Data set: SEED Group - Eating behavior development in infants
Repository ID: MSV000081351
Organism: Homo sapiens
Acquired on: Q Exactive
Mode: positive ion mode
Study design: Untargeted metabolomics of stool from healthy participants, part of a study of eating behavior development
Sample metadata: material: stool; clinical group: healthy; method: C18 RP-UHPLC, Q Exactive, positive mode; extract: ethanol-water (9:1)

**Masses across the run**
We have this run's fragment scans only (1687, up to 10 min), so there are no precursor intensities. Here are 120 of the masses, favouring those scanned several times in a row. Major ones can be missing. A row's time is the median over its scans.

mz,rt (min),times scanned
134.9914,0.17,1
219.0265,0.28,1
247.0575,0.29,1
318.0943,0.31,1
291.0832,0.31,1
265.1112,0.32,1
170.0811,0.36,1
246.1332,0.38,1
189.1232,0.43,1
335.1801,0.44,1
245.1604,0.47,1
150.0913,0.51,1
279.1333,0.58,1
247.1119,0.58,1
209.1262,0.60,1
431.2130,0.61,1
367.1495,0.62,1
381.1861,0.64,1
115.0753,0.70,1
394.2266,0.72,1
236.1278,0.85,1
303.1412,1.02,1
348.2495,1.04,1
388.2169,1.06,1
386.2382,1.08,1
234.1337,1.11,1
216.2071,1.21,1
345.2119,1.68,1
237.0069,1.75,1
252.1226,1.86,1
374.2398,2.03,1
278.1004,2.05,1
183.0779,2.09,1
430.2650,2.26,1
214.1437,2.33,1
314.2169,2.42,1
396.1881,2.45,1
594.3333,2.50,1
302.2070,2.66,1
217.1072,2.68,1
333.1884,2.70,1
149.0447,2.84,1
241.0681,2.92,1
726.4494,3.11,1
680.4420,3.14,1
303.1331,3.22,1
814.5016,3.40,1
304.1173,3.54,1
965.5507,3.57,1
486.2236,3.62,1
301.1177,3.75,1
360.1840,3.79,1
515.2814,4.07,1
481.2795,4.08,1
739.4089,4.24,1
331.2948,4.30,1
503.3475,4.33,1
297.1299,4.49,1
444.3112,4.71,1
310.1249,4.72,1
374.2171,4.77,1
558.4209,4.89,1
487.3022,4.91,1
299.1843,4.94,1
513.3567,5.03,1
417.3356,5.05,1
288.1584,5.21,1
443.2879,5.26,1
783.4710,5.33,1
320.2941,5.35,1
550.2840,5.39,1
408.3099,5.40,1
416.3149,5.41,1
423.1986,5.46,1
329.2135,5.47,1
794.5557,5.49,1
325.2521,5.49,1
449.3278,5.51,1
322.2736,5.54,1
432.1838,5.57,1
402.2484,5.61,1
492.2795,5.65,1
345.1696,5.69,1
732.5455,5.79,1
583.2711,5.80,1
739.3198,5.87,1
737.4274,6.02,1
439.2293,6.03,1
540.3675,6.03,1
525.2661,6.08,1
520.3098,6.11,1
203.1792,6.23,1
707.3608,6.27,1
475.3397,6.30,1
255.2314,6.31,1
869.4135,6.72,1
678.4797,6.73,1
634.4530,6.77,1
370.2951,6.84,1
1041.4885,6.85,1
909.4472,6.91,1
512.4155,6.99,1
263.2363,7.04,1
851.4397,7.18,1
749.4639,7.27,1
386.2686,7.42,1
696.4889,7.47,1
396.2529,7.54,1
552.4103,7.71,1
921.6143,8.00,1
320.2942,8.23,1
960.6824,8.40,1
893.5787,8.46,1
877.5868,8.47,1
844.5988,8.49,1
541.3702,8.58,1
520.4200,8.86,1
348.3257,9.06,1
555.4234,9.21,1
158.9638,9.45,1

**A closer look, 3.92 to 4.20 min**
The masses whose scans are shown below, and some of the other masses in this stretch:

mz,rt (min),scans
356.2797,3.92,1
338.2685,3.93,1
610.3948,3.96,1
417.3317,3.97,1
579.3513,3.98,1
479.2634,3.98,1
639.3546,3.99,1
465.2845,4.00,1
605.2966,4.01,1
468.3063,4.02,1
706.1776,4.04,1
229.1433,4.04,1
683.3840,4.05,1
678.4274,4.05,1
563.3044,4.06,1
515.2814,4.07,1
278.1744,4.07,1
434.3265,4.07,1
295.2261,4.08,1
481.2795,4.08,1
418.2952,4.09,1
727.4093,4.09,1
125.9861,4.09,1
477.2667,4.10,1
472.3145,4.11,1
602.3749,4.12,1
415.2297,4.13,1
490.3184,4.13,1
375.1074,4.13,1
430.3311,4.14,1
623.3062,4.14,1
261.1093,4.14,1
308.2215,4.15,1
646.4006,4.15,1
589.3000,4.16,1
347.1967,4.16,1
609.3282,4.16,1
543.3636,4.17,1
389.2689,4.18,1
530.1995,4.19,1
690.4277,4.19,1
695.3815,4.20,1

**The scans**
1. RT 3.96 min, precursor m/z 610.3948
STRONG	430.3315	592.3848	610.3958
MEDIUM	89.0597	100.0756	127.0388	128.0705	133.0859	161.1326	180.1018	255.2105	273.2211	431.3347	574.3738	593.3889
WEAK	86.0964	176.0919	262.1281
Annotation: Composition C33H56NO9+; not identified further. Class: Steroids and steroid derivatives.
Peaks: m/z 610.3958 C33H56NO9+ precursor; m/z 592.3848 C33H54NO8+ (loss of H2O); m/z 574.3738 C33H52NO7+ (loss of 2 H2O); m/z 430.3315 C27H44NO3+; m/z 273.2211 C19H29O+; m/z 262.1281 C11H20NO6+; m/z 255.2105 C19H27+; m/z 180.1018 C10H14NO2+; m/z 176.0919 C7H14NO4+; m/z 161.1326 C12H17+; m/z 128.0705 C6H10NO2+; m/z 127.0388 C6H7O3+; m/z 100.0756 C5H10NO+; m/z 86.0964 C5H12N+

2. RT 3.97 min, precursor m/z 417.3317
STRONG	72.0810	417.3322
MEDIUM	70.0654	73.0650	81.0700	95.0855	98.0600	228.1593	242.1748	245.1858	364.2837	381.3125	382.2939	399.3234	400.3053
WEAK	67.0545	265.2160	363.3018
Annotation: Composition C22H45N2O5+; not identified further.
Peaks: m/z 417.3322 C22H45N2O5+ precursor; m/z 400.3053 C22H42NO5+ (loss of NH3); m/z 399.3234 C22H43N2O4+ (loss of H2O); m/z 382.2939 C22H40NO4+ (loss of H2O + NH3); m/z 381.3125 C22H41N2O3+ (loss of 2 H2O); m/z 364.2837 C22H38NO3+ (loss of 2 H2O + NH3); m/z 363.3018 C22H39N2O2+ (loss of 3 H2O); m/z 245.1858 C12H25N2O3+; m/z 242.1748 C13H24NO3+; m/z 228.1593 C12H22NO3+; m/z 98.0600 C5H8NO+; m/z 95.0855 C7H11+; m/z 81.0700 C6H9+; m/z 73.0650 C4H9O+; m/z 72.0810 C4H10N+; m/z 70.0654 C4H8N+; m/z 67.0545 C5H7+

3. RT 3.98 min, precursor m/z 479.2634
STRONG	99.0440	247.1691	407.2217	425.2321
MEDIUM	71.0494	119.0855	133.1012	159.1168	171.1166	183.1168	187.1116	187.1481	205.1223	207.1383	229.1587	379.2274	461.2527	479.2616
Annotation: Composition C26H39O8+; not identified further.
Peaks: m/z 479.2616 C26H39O8+ precursor; m/z 461.2527 C26H37O7+ (loss of H2O); m/z 425.2321 C26H33O5+ (loss of 3 H2O); m/z 407.2217 C26H31O4+; m/z 379.2274 C25H31O3+; m/z 247.1691 C16H23O2+; m/z 229.1587 C16H21O+; m/z 207.1383 C13H19O2+; m/z 205.1223 C13H17O2+; m/z 187.1481 C14H19+; m/z 187.1116 C13H15O+; m/z 183.1168 C14H15+; m/z 171.1166 C13H15+; m/z 159.1168 C12H15+; m/z 133.1012 C10H13+; m/z 119.0855 C9H11+; m/z 99.0440 C5H7O2+; m/z 71.0494 C4H7O+

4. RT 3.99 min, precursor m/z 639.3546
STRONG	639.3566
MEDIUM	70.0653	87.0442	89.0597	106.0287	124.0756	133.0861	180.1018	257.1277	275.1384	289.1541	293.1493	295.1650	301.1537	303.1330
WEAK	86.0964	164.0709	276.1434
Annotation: Fragments with one fitting formula: 133.0861 C6H13O3+, 124.0756 C7H10NO+, 89.0597 C4H9O2+, 87.0442 C4H7O2+, 86.0964 C5H12N+, 70.0653 C4H8N+. Often a marker: 133.0861 (polyethylene glycol unit), 89.0597 (polyethylene glycol unit), 86.0964 (leucine or isoleucine immonium); isomers are possible. No confident formula. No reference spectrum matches.

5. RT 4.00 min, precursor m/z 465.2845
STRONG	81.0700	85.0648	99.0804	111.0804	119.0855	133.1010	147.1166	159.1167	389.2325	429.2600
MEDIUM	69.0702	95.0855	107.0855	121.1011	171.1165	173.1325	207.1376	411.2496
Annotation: Composition C26H41O7+; not identified further.
Peaks: m/z 389.2325 C23H33O5+ (loss of C3H8O2); m/z 207.1376 C13H19O2+; m/z 173.1325 C13H17+; m/z 171.1165 C13H15+; m/z 159.1167 C12H15+; m/z 147.1166 C11H15+; m/z 133.1010 C10H13+; m/z 121.1011 C9H13+; m/z 119.0855 C9H11+; m/z 111.0804 C7H11O+; m/z 107.0855 C8H11+; m/z 99.0804 C6H11O+; m/z 95.0855 C7H11+; m/z 85.0648 C5H9O+; m/z 81.0700 C6H9+; m/z 69.0702 C5H9+

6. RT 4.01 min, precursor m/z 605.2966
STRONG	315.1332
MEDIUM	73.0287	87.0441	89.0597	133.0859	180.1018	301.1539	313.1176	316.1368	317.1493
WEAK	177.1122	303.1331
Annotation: Composition C33H41N4O7+; not identified further. Class: Tetrapyrroles and derivatives.
Peaks: m/z 317.1493 C17H21N2O4+; m/z 315.1332 C17H19N2O4+; m/z 313.1176 C17H17N2O4+; m/z 303.1331 C16H19N2O4+; m/z 301.1539 C17H21N2O3+; m/z 180.1018 C10H14NO2+; m/z 87.0441 C4H7O2+; m/z 73.0287 C3H5O2+

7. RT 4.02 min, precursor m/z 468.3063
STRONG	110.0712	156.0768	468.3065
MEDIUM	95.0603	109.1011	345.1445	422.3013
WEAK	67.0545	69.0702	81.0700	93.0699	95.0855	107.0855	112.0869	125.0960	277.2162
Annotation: Ion C24H42N3O6+, likely [M+H]+ of C24H41N3O6; structure open.
Peaks: m/z 468.3065 C24H42N3O6+ precursor; m/z 422.3013 C23H40N3O4+ (loss of CH2O2); m/z 277.2162 C18H29O2+; m/z 156.0768 C6H10N3O2+; m/z 125.0960 C8H13O+; m/z 112.0869 C5H10N3+; m/z 110.0712 C5H8N3+; m/z 109.1011 C8H13+; m/z 107.0855 C8H11+; m/z 95.0855 C7H11+; m/z 95.0603 C5H7N2+; m/z 93.0699 C7H9+; m/z 81.0700 C6H9+; m/z 69.0702 C5H9+; m/z 67.0545 C5H7+

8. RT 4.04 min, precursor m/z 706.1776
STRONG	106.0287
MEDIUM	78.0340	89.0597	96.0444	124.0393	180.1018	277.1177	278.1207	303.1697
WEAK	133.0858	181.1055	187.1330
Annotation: Ion C36H28N5O11+, likely [M+H]+ of C36H27N5O11; structure open.
Peaks: m/z 277.1177 C14H17N2O4+; m/z 180.1018 C10H14NO2+; m/z 133.0858 C6H13O3+; m/z 124.0393 C6H6NO2+; m/z 106.0287 C6H4NO+; m/z 96.0444 C5H6NO+; m/z 89.0597 C4H9O2+; m/z 78.0340 C5H4N+
Possible structures for C36H27N5O11 [M+H]+ (probability): 0.18 O=C(OC1C(O)C(OC(=O)c2cccnc2)C(OC(=O)c2cccnc2)C(OC(=O)c2cccnc2)C1OC(=O)c1cccnc1)c1cccnc1; 0.10 O=CC(OC(=O)c1cccnc1)C(OC(=O)c1cccnc1)C(OC(=O)c1cccnc1)C(COC(=O)c1cccnc1)OC(=O)c1cccnc1; 0.07 O=C(OCC1OC(OC(=O)c2cccnc2)C(OC(=O)c2cccnc2)C(OC(=O)c2cccnc2)C1OC(=O)c1cccnc1)c1cccnc1 (in silico); 0.03 O=C(OCC1OC(COC(=O)c2cccnc2)(OC(=O)c2cccnc2)C(OC(=O)c2cccnc2)C1OC(=O)c1cccnc1)c1cccnc1 (in silico); 0.62 not listed

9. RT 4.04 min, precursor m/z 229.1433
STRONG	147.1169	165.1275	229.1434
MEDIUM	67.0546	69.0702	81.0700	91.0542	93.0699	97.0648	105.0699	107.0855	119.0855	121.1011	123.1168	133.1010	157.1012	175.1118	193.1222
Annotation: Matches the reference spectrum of FA 12:2;O2: C12H20O4, ion [M+H]+.
Peaks: m/z 229.1434 C12H21O4+ precursor; m/z 193.1222 C12H17O2+ (loss of 2 H2O); m/z 175.1118 C12H15O+ (loss of 3 H2O); m/z 165.1275 C11H17O+ (loss of CH2O2 + H2O); m/z 157.1012 C12H13+; m/z 147.1169 C11H15+; m/z 133.1010 C10H13+; m/z 123.1168 C9H15+; m/z 121.1011 C9H13+; m/z 119.0855 C9H11+; m/z 107.0855 C8H11+; m/z 105.0699 C8H9+; m/z 97.0648 C6H9O+; m/z 93.0699 C7H9+; m/z 91.0542 C7H7+; m/z 81.0700 C6H9+; m/z 69.0702 C5H9+; m/z 67.0546 C5H7+

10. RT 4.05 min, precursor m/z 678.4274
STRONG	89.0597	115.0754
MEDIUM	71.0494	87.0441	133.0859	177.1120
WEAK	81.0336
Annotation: Ion C30H64NO15+, likely [M+NH4]+ of C30H60O15; structure open. A better scan would help confirm this.
Peaks: m/z 177.1120 C8H17O4+; m/z 133.0859 C6H13O3+; m/z 115.0754 C6H11O2+; m/z 89.0597 C4H9O2+; m/z 87.0441 C4H7O2+; m/z 81.0336 C5H5O+; m/z 71.0494 C4H7O+
Possible structures for C30H60O15 [M+NH4]+ (probability): 0.10 CCCC(=O)OCCOCCOCCOCCOCCOCCOCCOCCOCCOCCOCCOCCOCCO (in silico); 0.08 C=COCCOCCOCCOCCOCCOCCOCCOCCOCCOCCOCCOCCOCCOCCO; 0.03 CC(C)C(=O)OCCOCCOCCOCCOCCOCCOCCOCCOCCOCCOCCOCCOCCO (in silico); 0.79 not listed

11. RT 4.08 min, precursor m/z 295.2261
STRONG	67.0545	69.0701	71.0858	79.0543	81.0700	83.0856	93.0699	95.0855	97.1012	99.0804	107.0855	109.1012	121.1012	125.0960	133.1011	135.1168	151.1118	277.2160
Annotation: Ion C18H31O3+, likely [M+H]+ of C18H30O3; structure open.
Peaks: m/z 277.2160 C18H29O2+ (loss of H2O); m/z 151.1118 C10H15O+; m/z 135.1168 C10H15+; m/z 133.1011 C10H13+; m/z 125.0960 C8H13O+; m/z 121.1012 C9H13+; m/z 109.1012 C8H13+; m/z 107.0855 C8H11+; m/z 99.0804 C6H11O+; m/z 97.1012 C7H13+; m/z 95.0855 C7H11+; m/z 93.0699 C7H9+; m/z 83.0856 C6H11+; m/z 81.0700 C6H9+; m/z 79.0543 C6H7+; m/z 71.0858 C5H11+; m/z 69.0701 C5H9+; m/z 67.0545 C5H7+

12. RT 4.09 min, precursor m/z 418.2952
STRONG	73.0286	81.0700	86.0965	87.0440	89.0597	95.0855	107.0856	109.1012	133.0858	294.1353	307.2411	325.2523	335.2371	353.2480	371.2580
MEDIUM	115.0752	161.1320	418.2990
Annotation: Composition C25H40NO4+; not identified further.
Peaks: m/z 418.2990 C25H40NO4+ precursor; m/z 371.2580 C24H35O3+ (loss of CH5NO); m/z 353.2480 C24H33O2+; m/z 335.2371 C24H31O+; m/z 325.2523 C23H33O+ (loss of C2H7NO3); m/z 307.2411 C23H31+; m/z 161.1320 C12H17+; m/z 115.0752 C6H11O2+; m/z 109.1012 C8H13+; m/z 107.0856 C8H11+; m/z 95.0855 C7H11+; m/z 87.0440 C4H7O2+; m/z 86.0965 C5H12N+; m/z 81.0700 C6H9+; m/z 73.0286 C3H5O2+

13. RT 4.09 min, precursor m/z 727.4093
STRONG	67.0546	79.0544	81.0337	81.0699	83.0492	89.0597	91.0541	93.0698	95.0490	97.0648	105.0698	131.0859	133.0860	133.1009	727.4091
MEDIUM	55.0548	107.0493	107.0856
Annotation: Fragments with one fitting formula: 133.1009 C10H13+, 133.0860 C6H13O3+, 131.0859 C10H11+, 107.0856 C8H11+, 107.0493 C7H7O+, 105.0698 C8H9+, 97.0648 C6H9O+, 93.0698 C7H9+, 91.0541 C7H7+, 89.0597 C4H9O2+, 83.0492 C5H7O+, 81.0699 C6H9+, 81.0337 C5H5O+, 79.0544 C6H7+, 67.0546 C5H7+, 55.0548 C4H7+. Often a marker: 133.0860 (polyethylene glycol unit), 91.0541 (benzyl or tropylium), 89.0597 (polyethylene glycol unit); isomers are possible. No confident formula. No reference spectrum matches.

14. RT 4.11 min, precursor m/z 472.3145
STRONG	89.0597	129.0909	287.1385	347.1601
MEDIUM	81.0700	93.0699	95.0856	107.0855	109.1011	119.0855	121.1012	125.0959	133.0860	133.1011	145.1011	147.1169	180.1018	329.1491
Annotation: Fragments with one fitting formula: 147.1169 C11H15+, 145.1011 C11H13+, 133.1011 C10H13+, 133.0860 C6H13O3+, 129.0909 C7H13O2+, 121.1012 C9H13+, 119.0855 C9H11+, 109.1011 C8H13+, 107.0855 C8H11+, 95.0856 C7H11+, 93.0699 C7H9+, 89.0597 C4H9O2+, 81.0700 C6H9+. Often a marker: 133.0860 (polyethylene glycol unit), 89.0597 (polyethylene glycol unit); isomers are possible. No confident formula. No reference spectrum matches.

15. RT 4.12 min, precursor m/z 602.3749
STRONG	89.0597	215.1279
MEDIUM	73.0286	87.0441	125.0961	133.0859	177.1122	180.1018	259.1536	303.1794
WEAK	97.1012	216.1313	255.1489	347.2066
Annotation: Ion C27H56NO13+, likely [M+NH4]+ of C27H52O13; structure open.
Peaks: m/z 303.1794 C15H27O6+; m/z 259.1536 C13H23O5+; m/z 215.1279 C11H19O4+; m/z 180.1018 C10H14NO2+; m/z 177.1122 C8H17O4+; m/z 133.0859 C6H13O3+; m/z 125.0961 C8H13O+; m/z 97.1012 C7H13+; m/z 89.0597 C4H9O2+; m/z 87.0441 C4H7O2+; m/z 73.0286 C3H5O2+
Possible structures for C27H52O13 [M+NH4]+ (probability): 0.15 O=C(O)CCCCCCCC(=O)OCCOCCOCCOCCOCCOCCOCCOCCOCCO (in silico); 0.07 O=C(CCCCCCCC(=O)OCCOCCOCCOCCOCCO)OCCOCCOCCOCCO (in silico); 0.78 not listed

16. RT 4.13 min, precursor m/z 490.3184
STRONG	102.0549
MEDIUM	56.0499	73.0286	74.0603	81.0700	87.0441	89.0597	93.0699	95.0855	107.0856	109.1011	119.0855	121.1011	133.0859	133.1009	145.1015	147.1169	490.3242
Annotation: Tentatively Borrelidin, CC1CC(C)CC(C)C(O)C(C#N)=CC=CCC(C2CCCC2C(=O)O)OC(=O)CC(O)C(C)C1 or a related isomer (C28H43NO6, [M+H]+). A better scan would help confirm this.
Peaks: m/z 147.1169 C11H15+; m/z 145.1015 C11H13+; m/z 133.1009 C10H13+; m/z 121.1011 C9H13+; m/z 119.0855 C9H11+; m/z 109.1011 C8H13+; m/z 107.0856 C8H11+; m/z 102.0549 C4H8NO2+; m/z 95.0855 C7H11+; m/z 93.0699 C7H9+; m/z 87.0441 C4H7O2+; m/z 81.0700 C6H9+; m/z 74.0603 C3H8NO+; m/z 73.0286 C3H5O2+; m/z 56.0499 C3H6N+
Possible structures for C28H43NO6 [M+H]+ (probability): 0.34 Borrelidin, CC1CC(C)CC(C)C(O)C(C#N)=CC=CCC(C2CCCC2C(=O)O)OC(=O)CC(O)C(C)C1; 0.66 not listed

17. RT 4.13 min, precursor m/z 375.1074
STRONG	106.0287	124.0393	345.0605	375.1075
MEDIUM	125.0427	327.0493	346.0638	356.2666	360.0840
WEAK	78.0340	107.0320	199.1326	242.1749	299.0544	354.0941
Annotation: Ion C19H19O8+, likely [M+H]+ of C19H18O8; structure open.

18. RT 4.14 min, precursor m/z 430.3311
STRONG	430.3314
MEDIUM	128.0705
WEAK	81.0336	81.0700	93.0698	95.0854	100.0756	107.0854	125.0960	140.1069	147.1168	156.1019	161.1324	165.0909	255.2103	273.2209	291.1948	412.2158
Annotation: Ion C27H44NO3+, likely [M+H]+ of C27H43NO3; structure open.
Peaks: m/z 430.3314 C27H44NO3+ precursor; m/z 291.1948 C18H27O3+; m/z 273.2209 C19H29O+; m/z 255.2103 C19H27+; m/z 165.0909 C10H13O2+; m/z 161.1324 C12H17+; m/z 156.1019 C8H14NO2+; m/z 147.1168 C11H15+; m/z 140.1069 C8H14NO+; m/z 128.0705 C6H10NO2+; m/z 125.0960 C8H13O+; m/z 107.0854 C8H11+; m/z 100.0756 C5H10NO+; m/z 95.0854 C7H11+; m/z 93.0698 C7H9+; m/z 81.0700 C6H9+; m/z 81.0336 C5H5O+

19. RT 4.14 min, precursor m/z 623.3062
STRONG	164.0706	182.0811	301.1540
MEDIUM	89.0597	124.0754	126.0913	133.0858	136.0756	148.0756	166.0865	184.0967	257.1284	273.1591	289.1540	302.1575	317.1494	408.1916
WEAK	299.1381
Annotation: Elutes with scan 15, and together they fit one molecule, C27H52O13, as [M+NH4]+ there and [M+K]+ here. From this scan alone: Ion C33H43N4O8+, likely [M+H]+ of C33H42N4O8; structure open.
Peaks: m/z 408.1916 C23H26N3O4+; m/z 317.1494 C17H21N2O4+; m/z 301.1540 C17H21N2O3+; m/z 299.1381 C17H19N2O3+; m/z 289.1540 C16H21N2O3+; m/z 273.1591 C16H21N2O2+; m/z 257.1284 C15H17N2O2+; m/z 184.0967 C9H14NO3+; m/z 182.0811 C9H12NO3+; m/z 166.0865 C9H12NO2+; m/z 164.0706 C9H10NO2+; m/z 148.0756 C9H10NO+; m/z 136.0756 C8H10NO+; m/z 126.0913 C7H12NO+; m/z 124.0754 C7H10NO+

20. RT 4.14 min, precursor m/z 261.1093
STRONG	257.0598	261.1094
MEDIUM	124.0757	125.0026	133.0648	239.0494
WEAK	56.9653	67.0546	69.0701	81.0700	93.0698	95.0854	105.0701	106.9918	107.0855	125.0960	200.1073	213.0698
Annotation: Ion formula probably C13H18NaO4+. Another ion of the same compound would help confirm this.

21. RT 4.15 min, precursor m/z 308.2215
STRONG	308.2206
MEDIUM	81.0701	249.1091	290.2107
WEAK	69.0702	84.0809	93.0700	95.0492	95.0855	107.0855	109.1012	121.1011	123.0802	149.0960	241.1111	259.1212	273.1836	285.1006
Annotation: Composition C18H30NO3+; not identified further.
Peaks: m/z 308.2206 C18H30NO3+ precursor; m/z 290.2107 C18H28NO2+ (loss of H2O); m/z 273.1836 C18H25O2+ (loss of H2O + NH3); m/z 149.0960 C10H13O+; m/z 123.0802 C8H11O+; m/z 121.1011 C9H13+; m/z 109.1012 C8H13+; m/z 107.0855 C8H11+; m/z 95.0855 C7H11+; m/z 95.0492 C6H7O+; m/z 93.0700 C7H9+; m/z 81.0701 C6H9+; m/z 69.0702 C5H9+

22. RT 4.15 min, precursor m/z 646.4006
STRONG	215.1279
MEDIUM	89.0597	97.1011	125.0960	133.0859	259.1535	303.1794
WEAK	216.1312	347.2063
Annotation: Ion C29H60NO14+, likely [M+NH4]+ of C29H56O14; structure open.
Peaks: m/z 347.2063 C17H31O7+; m/z 303.1794 C15H27O6+; m/z 259.1535 C13H23O5+; m/z 215.1279 C11H19O4+; m/z 133.0859 C6H13O3+; m/z 125.0960 C8H13O+; m/z 97.1011 C7H13+; m/z 89.0597 C4H9O2+
Possible structures for C29H56O14 [M+NH4]+ (probability): 0.16 O=C(O)CCCCCCCC(=O)OCCOCCOCCOCCOCCOCCOCCOCCOCCOCCO (in silico); 0.84 not listed

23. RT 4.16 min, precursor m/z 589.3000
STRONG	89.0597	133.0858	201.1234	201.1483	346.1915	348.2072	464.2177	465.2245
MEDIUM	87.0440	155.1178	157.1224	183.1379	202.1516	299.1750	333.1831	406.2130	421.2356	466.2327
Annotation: Ion formula probably C33H41N4O6+. A better scan would help confirm this.
Peaks: m/z 466.2327 C26H32N3O5+; m/z 465.2245 C26H31N3O5+•; m/z 464.2177 C26H30N3O5+; m/z 406.2130 C24H28N3O3+; m/z 348.2072 C22H26N3O+; m/z 346.1915 C22H24N3O+; m/z 299.1750 C18H23N2O2+; m/z 201.1483 C11H21O3+; m/z 201.1234 C9H17N2O3+; m/z 183.1379 C11H19O2+; m/z 157.1224 C9H17O2+; m/z 155.1178 C8H15N2O+; m/z 87.0440 C4H7O2+

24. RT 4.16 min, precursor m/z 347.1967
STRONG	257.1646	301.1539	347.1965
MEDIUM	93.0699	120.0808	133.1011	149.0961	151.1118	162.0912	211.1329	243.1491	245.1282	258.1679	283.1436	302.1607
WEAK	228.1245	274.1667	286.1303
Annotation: Ion C19H27N2O4+, likely [M+H]+ of C19H26N2O4; structure open.
Peaks: m/z 347.1965 C19H27N2O4+ precursor; m/z 301.1539 C17H21N2O3+ (loss of C2H6O); m/z 283.1436 C17H19N2O2+; m/z 257.1646 C16H21N2O+ (loss of C3H6O3); m/z 245.1282 C14H17N2O2+; m/z 243.1491 C15H19N2O+; m/z 211.1329 C12H19O3+; m/z 162.0912 C10H12NO+; m/z 151.1118 C10H15O+; m/z 149.0961 C10H13O+; m/z 133.1011 C10H13+; m/z 120.0808 C8H10N+; m/z 93.0699 C7H9+

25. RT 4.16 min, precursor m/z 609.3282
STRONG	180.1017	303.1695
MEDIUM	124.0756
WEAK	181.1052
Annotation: Ion formula probably C33H45N4O7+.
Peaks: m/z 303.1695 C17H23N2O3+; m/z 180.1017 C10H14NO2+; m/z 124.0756 C7H10NO+

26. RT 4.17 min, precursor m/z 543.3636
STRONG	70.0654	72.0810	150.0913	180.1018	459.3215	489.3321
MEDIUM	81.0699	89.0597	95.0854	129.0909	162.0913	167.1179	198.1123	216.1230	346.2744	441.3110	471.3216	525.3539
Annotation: Ion formula probably C28H51N2O8+.
Peaks: m/z 525.3539 C28H49N2O7+ (loss of H2O); m/z 489.3321 C28H45N2O5+ (loss of 3 H2O); m/z 471.3216 C28H43N2O4+; m/z 459.3215 C27H43N2O4+; m/z 441.3110 C27H41N2O3+; m/z 346.2744 C22H36NO2+; m/z 216.1230 C10H18NO4+; m/z 198.1123 C10H16NO3+; m/z 180.1018 C10H14NO2+; m/z 167.1179 C9H15N2O+; m/z 162.0913 C10H12NO+; m/z 150.0913 C9H12NO+; m/z 129.0909 C7H13O2+; m/z 95.0854 C7H11+; m/z 81.0699 C6H9+; m/z 72.0810 C4H10N+; m/z 70.0654 C4H8N+
Possible structures for C28H47NO8 [M+NH4]+ (probability): 0.14 Tumonoic Acid B, CCCCCCCC=C(C)C(O)C(C)C(=O)N1CCCC1C(=O)OC(C(=O)OC(C)C(=O)O)C(C)CC; 0.86 not listed

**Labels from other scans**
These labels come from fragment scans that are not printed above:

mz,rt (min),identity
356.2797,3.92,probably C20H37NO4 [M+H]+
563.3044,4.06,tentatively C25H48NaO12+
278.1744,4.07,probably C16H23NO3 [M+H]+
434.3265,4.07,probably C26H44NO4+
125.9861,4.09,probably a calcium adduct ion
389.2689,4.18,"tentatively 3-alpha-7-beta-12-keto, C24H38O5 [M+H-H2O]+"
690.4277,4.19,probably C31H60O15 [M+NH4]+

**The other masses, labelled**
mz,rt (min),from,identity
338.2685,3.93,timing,probably [M+H-H2O]+ of the molecule that gives 356.2797 (C20H37NO4)
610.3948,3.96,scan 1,C33H56NO9+
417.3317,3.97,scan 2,C22H45N2O5+
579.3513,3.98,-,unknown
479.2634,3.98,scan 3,C26H39O8+
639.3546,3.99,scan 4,unknown
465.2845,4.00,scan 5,C26H41O7+
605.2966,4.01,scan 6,C33H41N4O7+
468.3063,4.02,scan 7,probably C24H41N3O6 [M+H]+
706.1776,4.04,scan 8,probably C36H27N5O11 [M+H]+
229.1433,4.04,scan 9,"putatively FA 12:2;O2, C12H20O4 [M+H]+"
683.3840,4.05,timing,probably [M+Na]+ of the molecule that gives 678.4274 (C30H60O15)
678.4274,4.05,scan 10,probably C30H60O15 [M+NH4]+
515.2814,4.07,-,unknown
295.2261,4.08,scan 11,probably C18H30O3 [M+H]+
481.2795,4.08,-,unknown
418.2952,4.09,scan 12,C25H40NO4+
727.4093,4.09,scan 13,unknown
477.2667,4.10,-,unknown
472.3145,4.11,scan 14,unknown
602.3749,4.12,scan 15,probably C27H52O13 [M+NH4]+
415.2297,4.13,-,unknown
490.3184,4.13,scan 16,"tentatively Borrelidin or an isomer, C28H43NO6 [M+H]+"
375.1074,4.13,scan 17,probably C19H18O8 [M+H]+
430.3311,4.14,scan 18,probably C27H43NO3 [M+H]+
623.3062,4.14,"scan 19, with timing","probably C33H42N4O8 [M+H]+, though it may just be [M+K]+ of the molecule that gives 602.3749 (C27H52O13)"
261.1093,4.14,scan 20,tentatively C13H18NaO4+
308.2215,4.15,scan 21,C18H30NO3+
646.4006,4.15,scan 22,probably C29H56O14 [M+NH4]+
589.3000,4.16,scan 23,tentatively C33H41N4O6+
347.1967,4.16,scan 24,probably C19H26N2O4 [M+H]+
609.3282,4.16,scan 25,tentatively C33H45N4O7+
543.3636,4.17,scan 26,tentatively C28H51N2O8+
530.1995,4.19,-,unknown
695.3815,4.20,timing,probably [M+Na]+ of the molecule that gives 690.4277 (C31H60O15)

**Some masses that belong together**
- At 3.92 min, 2 masses probably come from one molecule, C20H37NO4: 356.2797 [M+H]+ and 338.2685 [M+H-H2O]+.
- At 4.05 min, 2 masses probably come from one molecule, C30H60O15: 678.4274 [M+NH4]+ and 683.3840 [M+Na]+.
- At 4.19 min, 2 masses probably come from one molecule, C31H60O15: 690.4277 [M+NH4]+ and 695.3815 [M+Na]+.